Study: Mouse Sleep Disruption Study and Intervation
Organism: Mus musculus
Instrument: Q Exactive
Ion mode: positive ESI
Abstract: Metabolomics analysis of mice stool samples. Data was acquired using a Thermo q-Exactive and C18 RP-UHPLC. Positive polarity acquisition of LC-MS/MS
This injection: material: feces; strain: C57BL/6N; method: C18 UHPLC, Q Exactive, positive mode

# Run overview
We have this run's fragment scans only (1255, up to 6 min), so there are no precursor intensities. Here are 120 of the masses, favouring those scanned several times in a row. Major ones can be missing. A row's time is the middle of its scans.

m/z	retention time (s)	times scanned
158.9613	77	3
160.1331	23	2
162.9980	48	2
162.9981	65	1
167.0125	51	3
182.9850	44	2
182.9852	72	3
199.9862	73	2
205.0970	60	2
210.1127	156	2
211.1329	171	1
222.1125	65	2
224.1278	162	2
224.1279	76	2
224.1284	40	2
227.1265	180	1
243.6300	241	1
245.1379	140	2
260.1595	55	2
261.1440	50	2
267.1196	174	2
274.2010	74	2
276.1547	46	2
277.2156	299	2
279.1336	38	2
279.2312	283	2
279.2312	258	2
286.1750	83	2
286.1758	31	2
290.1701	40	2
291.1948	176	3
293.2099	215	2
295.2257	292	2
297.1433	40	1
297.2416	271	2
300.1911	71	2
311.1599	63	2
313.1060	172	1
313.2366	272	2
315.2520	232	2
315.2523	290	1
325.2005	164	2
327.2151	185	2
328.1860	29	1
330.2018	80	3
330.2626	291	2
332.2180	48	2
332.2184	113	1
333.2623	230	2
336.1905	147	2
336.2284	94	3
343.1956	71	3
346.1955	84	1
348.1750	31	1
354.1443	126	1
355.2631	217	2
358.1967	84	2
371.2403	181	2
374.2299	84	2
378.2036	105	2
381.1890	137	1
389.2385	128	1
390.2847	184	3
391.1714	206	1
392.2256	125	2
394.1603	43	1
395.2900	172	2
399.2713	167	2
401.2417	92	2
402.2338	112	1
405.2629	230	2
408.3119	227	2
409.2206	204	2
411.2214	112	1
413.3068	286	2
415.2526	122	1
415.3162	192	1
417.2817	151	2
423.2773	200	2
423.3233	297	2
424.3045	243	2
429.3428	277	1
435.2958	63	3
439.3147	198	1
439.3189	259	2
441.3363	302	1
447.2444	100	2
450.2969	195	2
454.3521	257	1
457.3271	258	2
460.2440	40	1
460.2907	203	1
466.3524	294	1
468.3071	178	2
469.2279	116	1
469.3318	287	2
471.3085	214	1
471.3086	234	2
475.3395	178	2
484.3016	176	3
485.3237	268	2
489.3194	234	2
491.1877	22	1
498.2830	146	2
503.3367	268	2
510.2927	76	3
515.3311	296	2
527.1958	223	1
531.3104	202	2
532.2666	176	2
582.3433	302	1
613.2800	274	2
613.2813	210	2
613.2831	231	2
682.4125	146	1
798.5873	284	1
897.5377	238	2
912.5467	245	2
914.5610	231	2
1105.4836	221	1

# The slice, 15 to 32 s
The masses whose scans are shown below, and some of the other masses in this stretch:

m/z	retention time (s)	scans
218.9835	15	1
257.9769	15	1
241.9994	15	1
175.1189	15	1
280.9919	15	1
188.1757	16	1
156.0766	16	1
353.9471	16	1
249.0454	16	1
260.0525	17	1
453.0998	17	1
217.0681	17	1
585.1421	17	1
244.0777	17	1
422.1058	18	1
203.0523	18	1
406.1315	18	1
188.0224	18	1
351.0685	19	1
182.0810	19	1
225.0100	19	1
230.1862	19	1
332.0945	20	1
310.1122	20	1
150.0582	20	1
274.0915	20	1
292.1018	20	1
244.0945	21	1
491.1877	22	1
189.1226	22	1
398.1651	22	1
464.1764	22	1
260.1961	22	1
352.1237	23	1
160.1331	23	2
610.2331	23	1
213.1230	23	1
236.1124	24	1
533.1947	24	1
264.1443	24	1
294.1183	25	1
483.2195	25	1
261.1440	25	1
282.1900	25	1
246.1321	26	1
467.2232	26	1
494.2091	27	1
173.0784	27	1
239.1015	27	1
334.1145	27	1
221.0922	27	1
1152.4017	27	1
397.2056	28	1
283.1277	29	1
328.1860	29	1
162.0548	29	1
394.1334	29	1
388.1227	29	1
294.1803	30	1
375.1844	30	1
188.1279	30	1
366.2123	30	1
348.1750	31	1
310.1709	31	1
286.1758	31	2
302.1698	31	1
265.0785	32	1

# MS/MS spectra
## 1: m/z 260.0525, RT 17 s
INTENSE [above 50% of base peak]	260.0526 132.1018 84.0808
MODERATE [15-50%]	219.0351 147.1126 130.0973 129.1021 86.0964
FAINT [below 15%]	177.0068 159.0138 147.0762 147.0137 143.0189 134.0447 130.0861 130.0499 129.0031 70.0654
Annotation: Ion formula probably C6H15NO8P+. The call may need more than this one scan. Confidence 0.63.
Structure candidates for C6H14NO8P [M+H]+, most likely first:
  glycero-3-phosphoserine, NC(COP(=O)(O)OCC(O)CO)C(=O)O: 0.39
  something else: 0.61
Fragment ions:
  260.0526 = C6H15NO8P+ precursor
  134.0447 = C4H8NO4+
  130.0861 = C6H12NO2+
  130.0499 = C5H8NO3+
  86.0964 = C5H12N+
  84.0808 = C5H10N+
  70.0654 = C4H8N+

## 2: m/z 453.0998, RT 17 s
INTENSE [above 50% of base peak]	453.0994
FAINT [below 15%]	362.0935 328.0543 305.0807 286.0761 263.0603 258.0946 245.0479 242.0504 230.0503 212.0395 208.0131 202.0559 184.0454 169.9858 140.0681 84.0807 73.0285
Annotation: Fragments with one fitting formula: 84.0807 C5H10N+, 73.0285 C3H5O2+.

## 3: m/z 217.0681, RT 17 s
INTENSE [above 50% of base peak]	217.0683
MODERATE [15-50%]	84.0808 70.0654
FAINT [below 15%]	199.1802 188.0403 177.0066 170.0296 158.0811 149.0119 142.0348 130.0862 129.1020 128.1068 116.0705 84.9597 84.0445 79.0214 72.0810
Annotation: Fragments with one fitting formula: 84.0445 C4H6NO+, 70.0654 C4H8N+.

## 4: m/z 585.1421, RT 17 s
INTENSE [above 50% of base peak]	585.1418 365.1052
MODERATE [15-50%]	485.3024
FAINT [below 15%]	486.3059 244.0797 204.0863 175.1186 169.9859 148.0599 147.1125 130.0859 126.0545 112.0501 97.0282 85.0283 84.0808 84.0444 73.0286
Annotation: Fragments with one fitting formula: 147.1125 C6H15N2O2+, 112.0501 C4H6N3O+, 85.0283 C4H5O2+, 84.0808 C5H10N+, 84.0444 C4H6NO+, 73.0286 C3H5O2+.

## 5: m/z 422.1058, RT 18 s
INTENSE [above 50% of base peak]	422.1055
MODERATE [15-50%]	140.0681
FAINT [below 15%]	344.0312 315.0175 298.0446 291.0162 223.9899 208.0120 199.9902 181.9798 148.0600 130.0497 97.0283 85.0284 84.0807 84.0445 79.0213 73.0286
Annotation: Fragments with one fitting formula: 130.0497 C5H8NO3+, 85.0284 C4H5O2+, 84.0807 C5H10N+, 84.0445 C4H6NO+, 73.0286 C3H5O2+.

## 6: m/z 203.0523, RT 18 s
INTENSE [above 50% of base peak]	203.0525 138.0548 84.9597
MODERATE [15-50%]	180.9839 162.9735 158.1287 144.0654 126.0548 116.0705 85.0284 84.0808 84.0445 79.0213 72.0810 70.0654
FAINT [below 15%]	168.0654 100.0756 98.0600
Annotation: Fragments with one fitting formula: 84.0445 C4H6NO+.

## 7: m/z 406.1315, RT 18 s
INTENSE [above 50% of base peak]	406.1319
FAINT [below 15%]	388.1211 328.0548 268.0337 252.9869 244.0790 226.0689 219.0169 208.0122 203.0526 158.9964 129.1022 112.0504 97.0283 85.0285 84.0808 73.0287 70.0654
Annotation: Ion C14H25NNaO11+, likely [M+Na]+ of C14H25NO11; structure open. Confidence 0.81. Likely class: Organooxygen compounds.
Structure candidates for C14H25NO11 [M+Na]+, most likely first:
  CC(=O)NC1C(CO)OC(O)C(O)C1OC1OC(CO)C(O)C(O)C1O: 0.07
  Glycan Lacto-N-biose, CC(=O)NC1C(O)OC(CO)C(O)C1OC1OC(CO)C(O)C(O)C1O: 0.06
  Gal.beta.1-4GlcNAc, CC(=O)NC1C(O)OC(CO)C(OC2OC(CO)C(O)C(O)C2O)C1O: 0.04
  GlcNAcbeta1-3Galbeta, CC(=O)NC1C(OC2C(O)C(O)OC(CO)C2O)OC(CO)C(O)C1O: 0.04
  beta-GalNAc-(1->4)-Gal, CC(=O)NC1C(OC2C(CO)OC(O)C(O)C2O)OC(CO)C(O)C1O: 0.04
  something else: 0.75
Fragment ions:
  406.1319 = C14H25NNaO11+ precursor
  388.1211 = C14H23NNaO10+ (loss of H2O)
  244.0790 = C8H15NNaO6+
  226.0689 = C8H13NNaO5+
  203.0526 = C6H12NaO6+
  97.0283 = C5H5O2+
  85.0285 = C4H5O2+
  84.0808 = C5H10N+
  73.0287 = C3H5O2+
  70.0654 = C4H8N+

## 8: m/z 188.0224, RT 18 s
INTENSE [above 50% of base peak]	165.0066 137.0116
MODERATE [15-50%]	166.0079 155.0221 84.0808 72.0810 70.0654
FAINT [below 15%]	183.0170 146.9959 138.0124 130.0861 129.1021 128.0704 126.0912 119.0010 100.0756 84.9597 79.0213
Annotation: No annotation.

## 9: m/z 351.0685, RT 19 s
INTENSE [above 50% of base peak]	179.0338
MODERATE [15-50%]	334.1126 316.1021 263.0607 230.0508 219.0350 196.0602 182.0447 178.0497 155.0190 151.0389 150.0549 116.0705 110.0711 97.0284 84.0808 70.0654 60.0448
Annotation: Fragments with one fitting formula: 116.0705 C5H10NO2+, 84.0808 C5H10N+, 70.0654 C4H8N+, 60.0448 C2H6NO+.

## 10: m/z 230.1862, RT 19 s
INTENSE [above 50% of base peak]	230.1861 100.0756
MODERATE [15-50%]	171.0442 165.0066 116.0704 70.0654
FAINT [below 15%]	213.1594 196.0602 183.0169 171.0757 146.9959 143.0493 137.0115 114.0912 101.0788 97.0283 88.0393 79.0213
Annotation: Ion formula probably C11H24N3O2+. Confidence 0.55.
Fragment ions:
  230.1861 = C11H24N3O2+ precursor
  213.1594 = C11H21N2O2+ (loss of NH3)
  116.0704 = C5H10NO2+
  114.0912 = C6H12NO+
  100.0756 = C5H10NO+
  97.0283 = C5H5O2+
  88.0393 = C3H6NO2+
  70.0654 = C4H8N+

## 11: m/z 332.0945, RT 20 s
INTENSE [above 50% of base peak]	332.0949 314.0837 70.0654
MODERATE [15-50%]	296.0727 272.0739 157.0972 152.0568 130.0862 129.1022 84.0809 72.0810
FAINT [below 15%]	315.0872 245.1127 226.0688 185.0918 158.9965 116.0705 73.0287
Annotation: Ion C11H19NNaO9+, likely [M+Na]+ of C11H19NO9; structure open. Confidence 0.94.
Structure candidates for C11H19NO9 [M+Na]+, most likely first:
  N-acetylneuraminate, CC(=O)NC1C(O)CC(O)(C(=O)O)OC1C(O)C(O)CO: 0.28
  CC(=O)NC(O)(CC(=O)C(=O)O)CC(O)C(O)C(O)CO: 0.08
  CC(=O)N(O)C1C(O)CC(O)(C(=O)O)OC1CC(O)CO: 0.07
  CC(=O)NC1CC(O)(C(=O)O)OC(C(O)C(O)CO)C1O: 0.07
  something else: 0.50
Fragment ions:
  332.0949 = C11H19NNaO9+ precursor
  314.0837 = C11H17NNaO8+ (loss of H2O)
  272.0739 = C9H15NNaO7+ (loss of C2H4O2)
  226.0688 = C8H13NNaO5+
  130.0862 = C6H12NO2+
  116.0705 = C5H10NO2+
  84.0809 = C5H10N+
  73.0287 = C3H5O2+
  72.0810 = C4H10N+
  70.0654 = C4H8N+

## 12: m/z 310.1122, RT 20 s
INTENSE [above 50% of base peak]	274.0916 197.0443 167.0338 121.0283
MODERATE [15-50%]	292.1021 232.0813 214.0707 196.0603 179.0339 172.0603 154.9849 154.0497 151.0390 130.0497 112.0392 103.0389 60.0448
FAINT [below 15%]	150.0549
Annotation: Comes out with scan 11, and the two masses fit one molecule, C11H19NO9, as [M+Na]+ there and [M+H]+ here. [M+H]+, C11H19NO9, CC(O)=NC1C(O)CC(O)(C(=O)O)OC1C(O)C(O)CO, N-acetylneuraminate [level 2] Could also be Aceneuramic acid (CC(=O)NC(C(O)CC(=O)C(=O)O)C(O)C(O)C(O)CO).
Fragment ions:
  292.1021 = C11H18NO8+ (loss of H2O)
  274.0916 = C11H16NO7+ (loss of 2 H2O)
  232.0813 = C9H14NO6+ (loss of C2H6O3)
  214.0707 = C9H12NO5+
  197.0443 = C9H9O5+
  196.0603 = C9H10NO4+
  179.0339 = C9H7O4+
  172.0603 = C7H10NO4+
  167.0338 = C8H7O4+
  154.0497 = C7H8NO3+
  151.0390 = C8H7O3+
  150.0549 = C8H8NO2+
  130.0497 = C5H8NO3+
  121.0283 = C7H5O2+
  112.0392 = C5H6NO2+
  103.0389 = C4H7O3+
  60.0448 = C2H6NO+

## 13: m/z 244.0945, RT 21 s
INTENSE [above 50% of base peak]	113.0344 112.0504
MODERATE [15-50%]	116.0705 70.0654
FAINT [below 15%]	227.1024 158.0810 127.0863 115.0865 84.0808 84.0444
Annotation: Ion formula probably C12H15NNaO3+. This ion alone may not settle the call.

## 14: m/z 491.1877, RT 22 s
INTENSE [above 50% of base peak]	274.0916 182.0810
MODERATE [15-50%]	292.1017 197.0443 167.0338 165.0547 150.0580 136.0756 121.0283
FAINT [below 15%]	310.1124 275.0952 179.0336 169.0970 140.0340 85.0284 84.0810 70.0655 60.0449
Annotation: Fragments with one fitting formula: 140.0340 C6H6NO3+, 85.0284 C4H5O2+, 84.0810 C5H10N+, 70.0655 C4H8N+, 60.0449 C2H6NO+.

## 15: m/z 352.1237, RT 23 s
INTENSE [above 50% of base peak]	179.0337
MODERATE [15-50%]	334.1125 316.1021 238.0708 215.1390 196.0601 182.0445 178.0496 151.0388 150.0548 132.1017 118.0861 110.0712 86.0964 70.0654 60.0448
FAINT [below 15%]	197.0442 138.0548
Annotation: Tentatively N-Acetyl-9-O-acetylneuraminic acid, CC(=O)NC1C(O)CC(O)(C(=O)O)OC1C(O)C(O)COC(C)=O or a related isomer (C13H21NO10, [M+H]+). Confidence 0.50.
Structure candidates for C13H21NO10 [M+H]+, most likely first:
  N-Acetyl-9-O-acetylneuraminic acid, CC(=O)NC1C(O)CC(O)(C(=O)O)OC1C(O)C(O)COC(C)=O: 0.38
  7-O-Acetyl-N-acetylneuraminic acid, CC(=O)NC1C(O)CC(O)(C(=O)O)OC1C(OC(C)=O)C(O)CO: 0.07
  CC(=O)OCC(O)C(O)C1OC(O)(C(=O)O)CC(O)(C(C)=O)C1N: 0.04
  CC(=O)NC1C(OC(C)=O)CC(O)(C(=O)O)OC1C(O)C(O)CO: 0.04
  something else: 0.47
Fragment ions:
  334.1125 = C13H20NO9+ (loss of H2O)
  316.1021 = C13H18NO8+ (loss of 2 H2O)
  238.0708 = C11H12NO5+
  182.0445 = C8H8NO4+
  179.0337 = C9H7O4+
  178.0496 = C9H8NO3+
  151.0388 = C8H7O3+
  150.0548 = C8H8NO2+
  138.0548 = C7H8NO2+
  132.1017 = C6H14NO2+
  118.0861 = C5H12NO2+
  86.0964 = C5H12N+
  70.0654 = C4H8N+
  60.0448 = C2H6NO+

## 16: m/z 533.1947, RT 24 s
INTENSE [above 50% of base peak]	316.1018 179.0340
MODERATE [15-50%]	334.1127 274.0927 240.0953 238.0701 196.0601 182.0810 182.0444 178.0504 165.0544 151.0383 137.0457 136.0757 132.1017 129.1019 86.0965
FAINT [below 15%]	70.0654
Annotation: Ion C20H34N2NaO13+, likely [M+Na]+ of C20H34N2O13; structure open. This ion alone may not settle the call. Confidence 0.75.
Fragment ions:
  274.0927 = C11H16NO7+
  238.0701 = C11H12NO5+
  196.0601 = C9H10NO4+
  182.0810 = C9H12NO3+
  182.0444 = C8H8NO4+
  179.0340 = C9H7O4+
  178.0504 = C9H8NO3+
  165.0544 = C9H9O3+
  151.0383 = C8H7O3+
  136.0757 = C8H10NO+
  132.1017 = C6H14NO2+
  129.1019 = C6H13N2O+
  86.0965 = C5H12N+
  70.0654 = C4H8N+

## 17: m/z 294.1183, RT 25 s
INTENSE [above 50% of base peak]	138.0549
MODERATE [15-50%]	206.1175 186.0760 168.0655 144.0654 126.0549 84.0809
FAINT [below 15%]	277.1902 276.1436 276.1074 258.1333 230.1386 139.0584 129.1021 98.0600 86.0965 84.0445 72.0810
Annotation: Likely N-Acetylmuramic Acid, CC(=O)NC1C(O)OC(CO)C(O)C1OC(C)C(=O)O or a close isomer (C11H19NO8, [M+H]+). Confidence 0.86. Likely class: Organooxygen compounds.
Structure candidates for C11H19NO8 [M+H]+, most likely first:
  N-Acetylmuramic Acid, CC(=O)NC1C(O)OC(CO)C(O)C1OC(C)C(=O)O: 0.61
  something else: 0.39
Fragment ions:
  276.1074 = C11H18NO7+ (loss of H2O)
  186.0760 = C8H12NO4+
  168.0655 = C8H10NO3+
  144.0654 = C6H10NO3+
  138.0549 = C7H8NO2+
  126.0549 = C6H8NO2+
  98.0600 = C5H8NO+
  86.0965 = C5H12N+
  84.0809 = C5H10N+
  84.0445 = C4H6NO+
  72.0810 = C4H10N+

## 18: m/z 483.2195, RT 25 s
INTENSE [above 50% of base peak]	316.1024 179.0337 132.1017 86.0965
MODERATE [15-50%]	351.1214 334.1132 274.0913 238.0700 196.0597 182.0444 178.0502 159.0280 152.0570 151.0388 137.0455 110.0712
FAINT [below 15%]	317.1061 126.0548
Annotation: Fragments with one fitting formula: 86.0965 C5H12N+.

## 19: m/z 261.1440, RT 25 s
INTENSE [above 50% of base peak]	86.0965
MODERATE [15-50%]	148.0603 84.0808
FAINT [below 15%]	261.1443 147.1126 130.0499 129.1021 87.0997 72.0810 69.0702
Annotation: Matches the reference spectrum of Leu-Glu. Formula C11H20N2O5, ion [M+H]+, structure C(=O)(O)CCC(NC(=O)C(N)CC(C)C)C(=O)O. A positional isomer or stereoisomer could give the same spectrum.
Fragment ions:
  261.1443 = C11H21N2O5+ precursor
  148.0603 = C5H10NO4+
  147.1126 = C6H15N2O2+
  130.0499 = C5H8NO3+
  129.1021 = C6H13N2O+
  86.0965 = C5H12N+
  84.0808 = C5H10N+
  72.0810 = C4H10N+
  69.0702 = C5H9+

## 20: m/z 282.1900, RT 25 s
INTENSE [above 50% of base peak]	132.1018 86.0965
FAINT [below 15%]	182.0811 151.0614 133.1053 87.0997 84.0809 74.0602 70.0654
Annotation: Fragments with one fitting formula: 86.0965 C5H12N+, 74.0602 C3H8NO+. Candidate ion formulas, none certain: C12H28NO6+, score 0.45.

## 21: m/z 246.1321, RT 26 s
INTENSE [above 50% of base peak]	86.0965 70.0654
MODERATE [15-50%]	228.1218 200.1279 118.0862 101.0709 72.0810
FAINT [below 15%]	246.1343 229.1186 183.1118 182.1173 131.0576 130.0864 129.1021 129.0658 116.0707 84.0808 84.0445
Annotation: Ion C11H20NO5+, likely [M+H]+ of C11H19NO5; structure open. Confidence 0.83.
Fragment ions:
  246.1343 = C11H20NO5+ precursor
  228.1218 = C11H18NO4+ (loss of H2O)
  200.1279 = C10H18NO3+ (loss of CH2O2)
  182.1173 = C10H16NO2+ (loss of CH2O2 + H2O)
  130.0864 = C6H12NO2+
  118.0862 = C5H12NO2+
  116.0707 = C5H10NO2+
  86.0965 = C5H12N+
  84.0808 = C5H10N+
  84.0445 = C4H6NO+
  72.0810 = C4H10N+
  70.0654 = C4H8N+

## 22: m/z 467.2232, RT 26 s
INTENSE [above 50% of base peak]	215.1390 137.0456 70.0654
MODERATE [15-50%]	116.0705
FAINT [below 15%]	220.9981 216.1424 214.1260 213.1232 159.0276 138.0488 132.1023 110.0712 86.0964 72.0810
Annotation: Ion formula probably C19H35N2O11+. This ion alone may not settle the call. Confidence 0.79.
Fragment ions:
  215.1390 = C10H19N2O3+
  213.1232 = C10H17N2O3+
  132.1023 = C6H14NO2+
  116.0705 = C5H10NO2+
  86.0964 = C5H12N+
  72.0810 = C4H10N+
  70.0654 = C4H8N+

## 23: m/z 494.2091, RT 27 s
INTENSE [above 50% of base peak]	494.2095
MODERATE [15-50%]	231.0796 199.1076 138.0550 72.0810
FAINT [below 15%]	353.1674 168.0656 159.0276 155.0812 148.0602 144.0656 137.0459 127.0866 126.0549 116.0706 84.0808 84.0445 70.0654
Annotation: Fragments with one fitting formula: 144.0656 C6H10NO3+, 116.0706 C5H10NO2+, 84.0808 C5H10N+, 84.0445 C4H6NO+, 72.0810 C4H10N+, 70.0654 C4H8N+.

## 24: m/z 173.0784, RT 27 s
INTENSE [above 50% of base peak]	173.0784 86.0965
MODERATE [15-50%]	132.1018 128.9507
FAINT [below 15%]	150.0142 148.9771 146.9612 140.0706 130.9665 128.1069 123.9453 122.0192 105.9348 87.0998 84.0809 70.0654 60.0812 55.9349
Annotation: Not annotated.

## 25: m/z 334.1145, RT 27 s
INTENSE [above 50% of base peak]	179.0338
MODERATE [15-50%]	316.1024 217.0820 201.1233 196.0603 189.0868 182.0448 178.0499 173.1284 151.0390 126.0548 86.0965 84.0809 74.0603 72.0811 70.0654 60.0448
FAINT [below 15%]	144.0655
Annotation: Elutes with scan 15, and the two masses fit one molecule, C13H21NO10, as [M+H]+ there and [M+H-H2O]+ here. That would make the ion C13H20NO9+.
Structure candidates, most likely first:
  5-N-Acetyl-9-O-acetyl-2-deoxy-2,3-didehydro-neuraminic acid, CC(=O)NC1C(O)C=C(C(=O)O)OC1C(O)C(O)COC(C)=O as [M+H]+: 0.15
  N-Acetyl-9-O-acetylneuraminic acid, CC(=O)NC1C(O)CC(O)(C(=O)O)OC1C(O)C(O)COC(C)=O as [M+H-H2O]+: 0.09
  CC(=O)NC1C(O)CC2(OC(C)=O)OC1C(C(O)CO)OC2=O as [M+H]+: 0.04
  CC(=O)NC1C(O)CC2(O)OC1C(C(O)COC(C)=O)OC2=O as [M+H]+: 0.03
  something else: 0.69
Fragment ions:
  316.1024 = C13H18NO8+ (loss of H2O)
  196.0603 = C9H10NO4+
  182.0448 = C8H8NO4+
  179.0338 = C9H7O4+
  178.0499 = C9H8NO3+
  151.0390 = C8H7O3+
  144.0655 = C6H10NO3+
  126.0548 = C6H8NO2+
  86.0965 = C5H12N+
  84.0809 = C5H10N+
  74.0603 = C3H8NO+
  72.0811 = C4H10N+
  70.0654 = C4H8N+
  60.0448 = C2H6NO+

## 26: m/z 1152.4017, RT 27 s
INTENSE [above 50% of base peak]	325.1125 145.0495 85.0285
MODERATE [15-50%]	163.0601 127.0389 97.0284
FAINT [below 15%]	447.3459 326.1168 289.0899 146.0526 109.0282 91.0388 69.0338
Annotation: Fragments with one fitting formula: 91.0388 C3H7O3+, 85.0285 C4H5O2+.

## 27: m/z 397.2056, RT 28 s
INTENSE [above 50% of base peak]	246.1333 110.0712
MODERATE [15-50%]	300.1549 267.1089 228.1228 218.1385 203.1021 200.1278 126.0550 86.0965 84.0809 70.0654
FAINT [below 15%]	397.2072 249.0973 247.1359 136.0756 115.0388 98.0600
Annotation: Fragments with one fitting formula: 115.0388 C5H7O3+, 86.0965 C5H12N+, 84.0809 C5H10N+, 70.0654 C4H8N+.

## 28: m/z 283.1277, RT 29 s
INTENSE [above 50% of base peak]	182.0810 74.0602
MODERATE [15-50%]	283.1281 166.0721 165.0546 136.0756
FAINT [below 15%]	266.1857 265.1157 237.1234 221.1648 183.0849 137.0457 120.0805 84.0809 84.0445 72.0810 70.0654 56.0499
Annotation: Comes out with scan 19, and the two masses fit one molecule, C11H20N2O5, as [M+H]+ there and [M+Na]+ here. Without that clue: Likely Thr-Tyr, CC(O)C(N)C(=O)NC(Cc1ccc(O)cc1)C(=O)O or a close isomer (C13H18N2O5, [M+H]+). Confidence 0.73.
Fragment ions:
  283.1281 = C13H19N2O5+ precursor
  237.1234 = C12H17N2O3+ (loss of CH2O2)
  182.0810 = C9H12NO3+
  165.0546 = C9H9O3+
  136.0756 = C8H10NO+
  120.0805 = C8H10N+
  84.0809 = C5H10N+
  84.0445 = C4H6NO+
  74.0602 = C3H8NO+
  72.0810 = C4H10N+
  70.0654 = C4H8N+
  56.0499 = C3H6N+

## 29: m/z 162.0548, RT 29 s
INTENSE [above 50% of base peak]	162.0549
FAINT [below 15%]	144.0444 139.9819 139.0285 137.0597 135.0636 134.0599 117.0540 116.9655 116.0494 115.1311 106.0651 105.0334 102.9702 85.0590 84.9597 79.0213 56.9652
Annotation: Ion C9H8NO2+, likely [M+H]+ of C9H7NO2; structure open. Confidence 0.74.
Structure candidates for C9H7NO2 [M+H]+, most likely first:
  3-hydroxy-1H-quinolin-2-one, O=c1[nH]c2ccccc2cc1O: 0.08
  5-Methylisatin, Cc1ccc2c(c1)C(=O)C(=O)N2: 0.03
  something else: 0.89
Fragment ions:
  162.0549 = C9H8NO2+ precursor
  144.0444 = C9H6NO+ (loss of H2O)
  134.0599 = C8H8NO+ (loss of CO)
  116.0494 = C8H6N+ (loss of CH2O2)
  106.0651 = C7H8N+ (loss of C2O2)
  105.0334 = C7H5O+ (loss of C2H3NO)

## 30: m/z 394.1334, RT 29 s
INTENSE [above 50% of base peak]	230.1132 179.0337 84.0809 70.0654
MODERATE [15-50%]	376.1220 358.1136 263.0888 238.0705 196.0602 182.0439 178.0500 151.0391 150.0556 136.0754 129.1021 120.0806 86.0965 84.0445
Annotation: Ion C15H24NO11+, likely [M+H]+ of C15H23NO11; structure open. This scan alone may not settle the call. Confidence 0.89.
Structure candidates for C15H23NO11 [M+H]+, most likely first:
  CC(=O)NC1C(O)CC(O)(C(=O)O)OC1C(OC(C)=O)C(O)COC(C)=O: 0.25
  CC(=O)NC1C(O)CC(O)(C(=O)O)OC1C(O)C(COC(C)=O)OC(C)=O: 0.09
  CC(=O)NC(C(O)CC(=O)C(=O)O)C(O)C(OC(C)=O)C(O)COC(C)=O: 0.08
  something else: 0.58
Fragment ions:
  376.1220 = C15H22NO10+ (loss of H2O)
  358.1136 = C15H20NO9+ (loss of 2 H2O)
  196.0602 = C9H10NO4+
  182.0439 = C8H8NO4+
  179.0337 = C9H7O4+
  178.0500 = C9H8NO3+
  151.0391 = C8H7O3+
  150.0556 = C8H8NO2+
  136.0754 = C8H10NO+
  120.0806 = C8H10N+
  86.0965 = C5H12N+
  84.0809 = C5H10N+
  84.0445 = C4H6NO+
  70.0654 = C4H8N+

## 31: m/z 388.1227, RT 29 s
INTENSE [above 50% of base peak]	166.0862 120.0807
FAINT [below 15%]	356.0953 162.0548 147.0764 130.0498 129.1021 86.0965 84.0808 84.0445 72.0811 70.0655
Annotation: Ion formula probably C14H23NNaO10+. This ion alone may not settle the call. Confidence 0.64.
Fragment ions:
  356.0953 = C13H19NNaO9+ (loss of CH4O)
  166.0862 = C9H12NO2+
  162.0548 = C9H8NO2+
  130.0498 = C5H8NO3+
  120.0807 = C8H10N+
  86.0965 = C5H12N+
  84.0808 = C5H10N+
  84.0445 = C4H6NO+
  72.0811 = C4H10N+
  70.0655 = C4H8N+

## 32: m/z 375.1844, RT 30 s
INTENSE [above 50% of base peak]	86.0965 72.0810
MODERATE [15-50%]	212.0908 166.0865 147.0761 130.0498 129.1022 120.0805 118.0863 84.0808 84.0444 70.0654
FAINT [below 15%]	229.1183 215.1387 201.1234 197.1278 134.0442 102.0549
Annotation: Ion C15H27N4O7+, likely [M+H]+ of C15H26N4O7; structure open. Confidence 0.82.
Fragment ions:
  229.1183 = C10H17N2O4+
  215.1387 = C10H19N2O3+
  212.0908 = C10H14NO4+
  201.1234 = C9H17N2O3+
  197.1278 = C10H17N2O2+
  166.0865 = C9H12NO2+
  147.0761 = C5H11N2O3+
  134.0442 = C4H8NO4+
  130.0498 = C5H8NO3+
  129.1022 = C6H13N2O+
  120.0805 = C8H10N+
  118.0863 = C5H12NO2+
  102.0549 = C4H8NO2+
  86.0965 = C5H12N+
  84.0808 = C5H10N+
  84.0444 = C4H6NO+
  72.0810 = C4H10N+
  70.0654 = C4H8N+

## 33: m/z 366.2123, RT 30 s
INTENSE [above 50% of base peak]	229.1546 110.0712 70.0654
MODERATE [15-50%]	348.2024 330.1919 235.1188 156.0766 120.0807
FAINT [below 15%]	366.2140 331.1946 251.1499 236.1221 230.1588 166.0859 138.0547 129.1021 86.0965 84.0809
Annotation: Ion C17H28N5O4+, likely [M+H]+ of C17H27N5O4; structure open. Confidence 0.95.
Structure candidates for C17H27N5O4 [M+H]+, most likely first:
  CC(C)CC(NC(=O)C1CCCN1C(=O)C(N)Cc1cnc[nH]1)C(=O)O: 0.28
  CCC(C)C(NC(=O)C1CCCN1C(=O)C(N)Cc1cnc[nH]1)C(=O)O: 0.17
  something else: 0.55
Fragment ions:
  366.2140 = C17H28N5O4+ precursor
  348.2024 = C17H26N5O3+ (loss of H2O)
  330.1919 = C17H24N5O2+ (loss of 2 H2O)
  251.1499 = C12H19N4O2+
  235.1188 = C11H15N4O2+
  229.1546 = C11H21N2O3+
  166.0859 = C9H12NO2+
  156.0766 = C6H10N3O2+
  138.0547 = C7H8NO2+
  129.1021 = C6H13N2O+
  120.0807 = C8H10N+
  110.0712 = C5H8N3+
  86.0965 = C5H12N+
  84.0809 = C5H10N+
  70.0654 = C4H8N+

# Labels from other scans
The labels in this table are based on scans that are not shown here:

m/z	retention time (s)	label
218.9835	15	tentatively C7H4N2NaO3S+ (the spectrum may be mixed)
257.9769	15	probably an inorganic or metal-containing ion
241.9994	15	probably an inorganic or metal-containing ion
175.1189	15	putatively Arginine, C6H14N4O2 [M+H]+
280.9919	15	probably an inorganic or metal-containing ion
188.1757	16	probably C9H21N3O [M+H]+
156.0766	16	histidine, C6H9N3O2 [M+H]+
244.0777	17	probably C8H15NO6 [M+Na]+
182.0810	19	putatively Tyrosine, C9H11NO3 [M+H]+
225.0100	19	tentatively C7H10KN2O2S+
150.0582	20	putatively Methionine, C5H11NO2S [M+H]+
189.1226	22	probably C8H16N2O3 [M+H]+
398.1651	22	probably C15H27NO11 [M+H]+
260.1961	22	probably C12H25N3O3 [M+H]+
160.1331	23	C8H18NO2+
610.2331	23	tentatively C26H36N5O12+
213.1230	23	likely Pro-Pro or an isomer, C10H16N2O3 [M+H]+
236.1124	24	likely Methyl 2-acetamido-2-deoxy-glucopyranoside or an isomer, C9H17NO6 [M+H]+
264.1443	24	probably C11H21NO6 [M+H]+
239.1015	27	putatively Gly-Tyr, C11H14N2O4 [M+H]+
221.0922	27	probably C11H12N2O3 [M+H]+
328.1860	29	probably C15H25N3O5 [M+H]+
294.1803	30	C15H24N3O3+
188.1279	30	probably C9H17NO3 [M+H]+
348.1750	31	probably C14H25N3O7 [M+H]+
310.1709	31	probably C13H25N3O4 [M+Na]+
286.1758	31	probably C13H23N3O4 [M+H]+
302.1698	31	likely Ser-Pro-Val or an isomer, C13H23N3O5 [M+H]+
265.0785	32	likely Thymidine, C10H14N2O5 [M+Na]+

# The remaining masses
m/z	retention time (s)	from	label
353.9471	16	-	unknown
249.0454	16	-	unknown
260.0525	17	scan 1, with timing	tentatively C6H15NO8P+, though it may just be [M+K]+ of the molecule that gives 244.0777 (C8H15NO6)
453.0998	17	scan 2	unknown
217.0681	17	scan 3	unknown
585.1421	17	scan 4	unknown
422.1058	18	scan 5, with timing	probably [M+K]+ of the molecule that gives 406.1315 (C14H25NO11)
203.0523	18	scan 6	unknown
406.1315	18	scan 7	probably C14H25NO11 [M+Na]+
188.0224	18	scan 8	unknown
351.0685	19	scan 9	unknown
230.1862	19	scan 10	tentatively C11H24N3O2+
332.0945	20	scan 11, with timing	probably [M+Na]+ of the molecule that gives 310.1122 (putatively N-acetylneuraminate or an isomer)
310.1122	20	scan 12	putatively N-acetylneuraminate or an isomer, C11H19NO9 [M+H]+
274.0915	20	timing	probably [M+H-2H2O]+ of the molecule that gives 310.1122 (putatively N-acetylneuraminate or an isomer)
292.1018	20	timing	probably [M+H-H2O]+ of the molecule that gives 310.1122 (putatively N-acetylneuraminate or an isomer)
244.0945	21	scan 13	tentatively C12H15NNaO3+
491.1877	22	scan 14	unknown
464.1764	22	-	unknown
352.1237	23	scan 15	tentatively N-Acetyl-9-O-acetylneuraminic acid or an isomer, C13H21NO10 [M+H]+
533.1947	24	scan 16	probably C20H34N2O13 [M+Na]+
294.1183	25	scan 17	likely N-Acetylmuramic Acid or an isomer, C11H19NO8 [M+H]+
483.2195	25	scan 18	unknown
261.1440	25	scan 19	putatively Leu-Glu or an isomer, C11H20N2O5 [M+H]+
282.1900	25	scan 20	unknown
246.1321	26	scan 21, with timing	probably [M+H-H2O]+ of the molecule that gives 264.1443 (C11H21NO6)
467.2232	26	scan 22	tentatively C19H35N2O11+
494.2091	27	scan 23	unknown
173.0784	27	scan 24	unknown
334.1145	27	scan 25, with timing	probably [M+H-H2O]+ of the molecule that gives 352.1237 (tentatively N-Acetyl-9-O-acetylneuraminic acid or an isomer)
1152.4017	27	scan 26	unknown
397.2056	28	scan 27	unknown
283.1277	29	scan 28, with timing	likely Thr-Tyr or an isomer, C13H18N2O5 [M+H]+, though it may just be [M+Na]+ of the molecule that gives 261.1440 (putatively Leu-Glu or an isomer)
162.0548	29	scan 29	probably C9H7NO2 [M+H]+
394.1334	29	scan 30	probably C15H23NO11 [M+H]+
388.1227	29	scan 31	tentatively C14H23NNaO10+
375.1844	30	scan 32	probably C15H26N4O7 [M+H]+
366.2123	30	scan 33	probably C17H27N5O4 [M+H]+

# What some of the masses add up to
- At 18 s, 2 masses probably come from one molecule, C14H25NO11: 406.1315 [M+Na]+ and 422.1058 [M+K]+.
- At 20 s, 4 masses probably come from one molecule, putatively N-acetylneuraminate or an isomer (C11H19NO9): 310.1122 [M+H]+, 332.0945 [M+Na]+, 292.1018 [M+H-H2O]+ and 274.0915 [M+H-2H2O]+.
- At 23 s, 2 masses probably come from one molecule, tentatively N-Acetyl-9-O-acetylneuraminic acid or an isomer (C13H21NO10): 352.1237 [M+H]+ and 334.1145 [M+H-H2O]+.
- At 24 s, 2 masses probably come from one molecule, C11H21NO6: 264.1443 [M+H]+ and 246.1321 [M+H-H2O]+.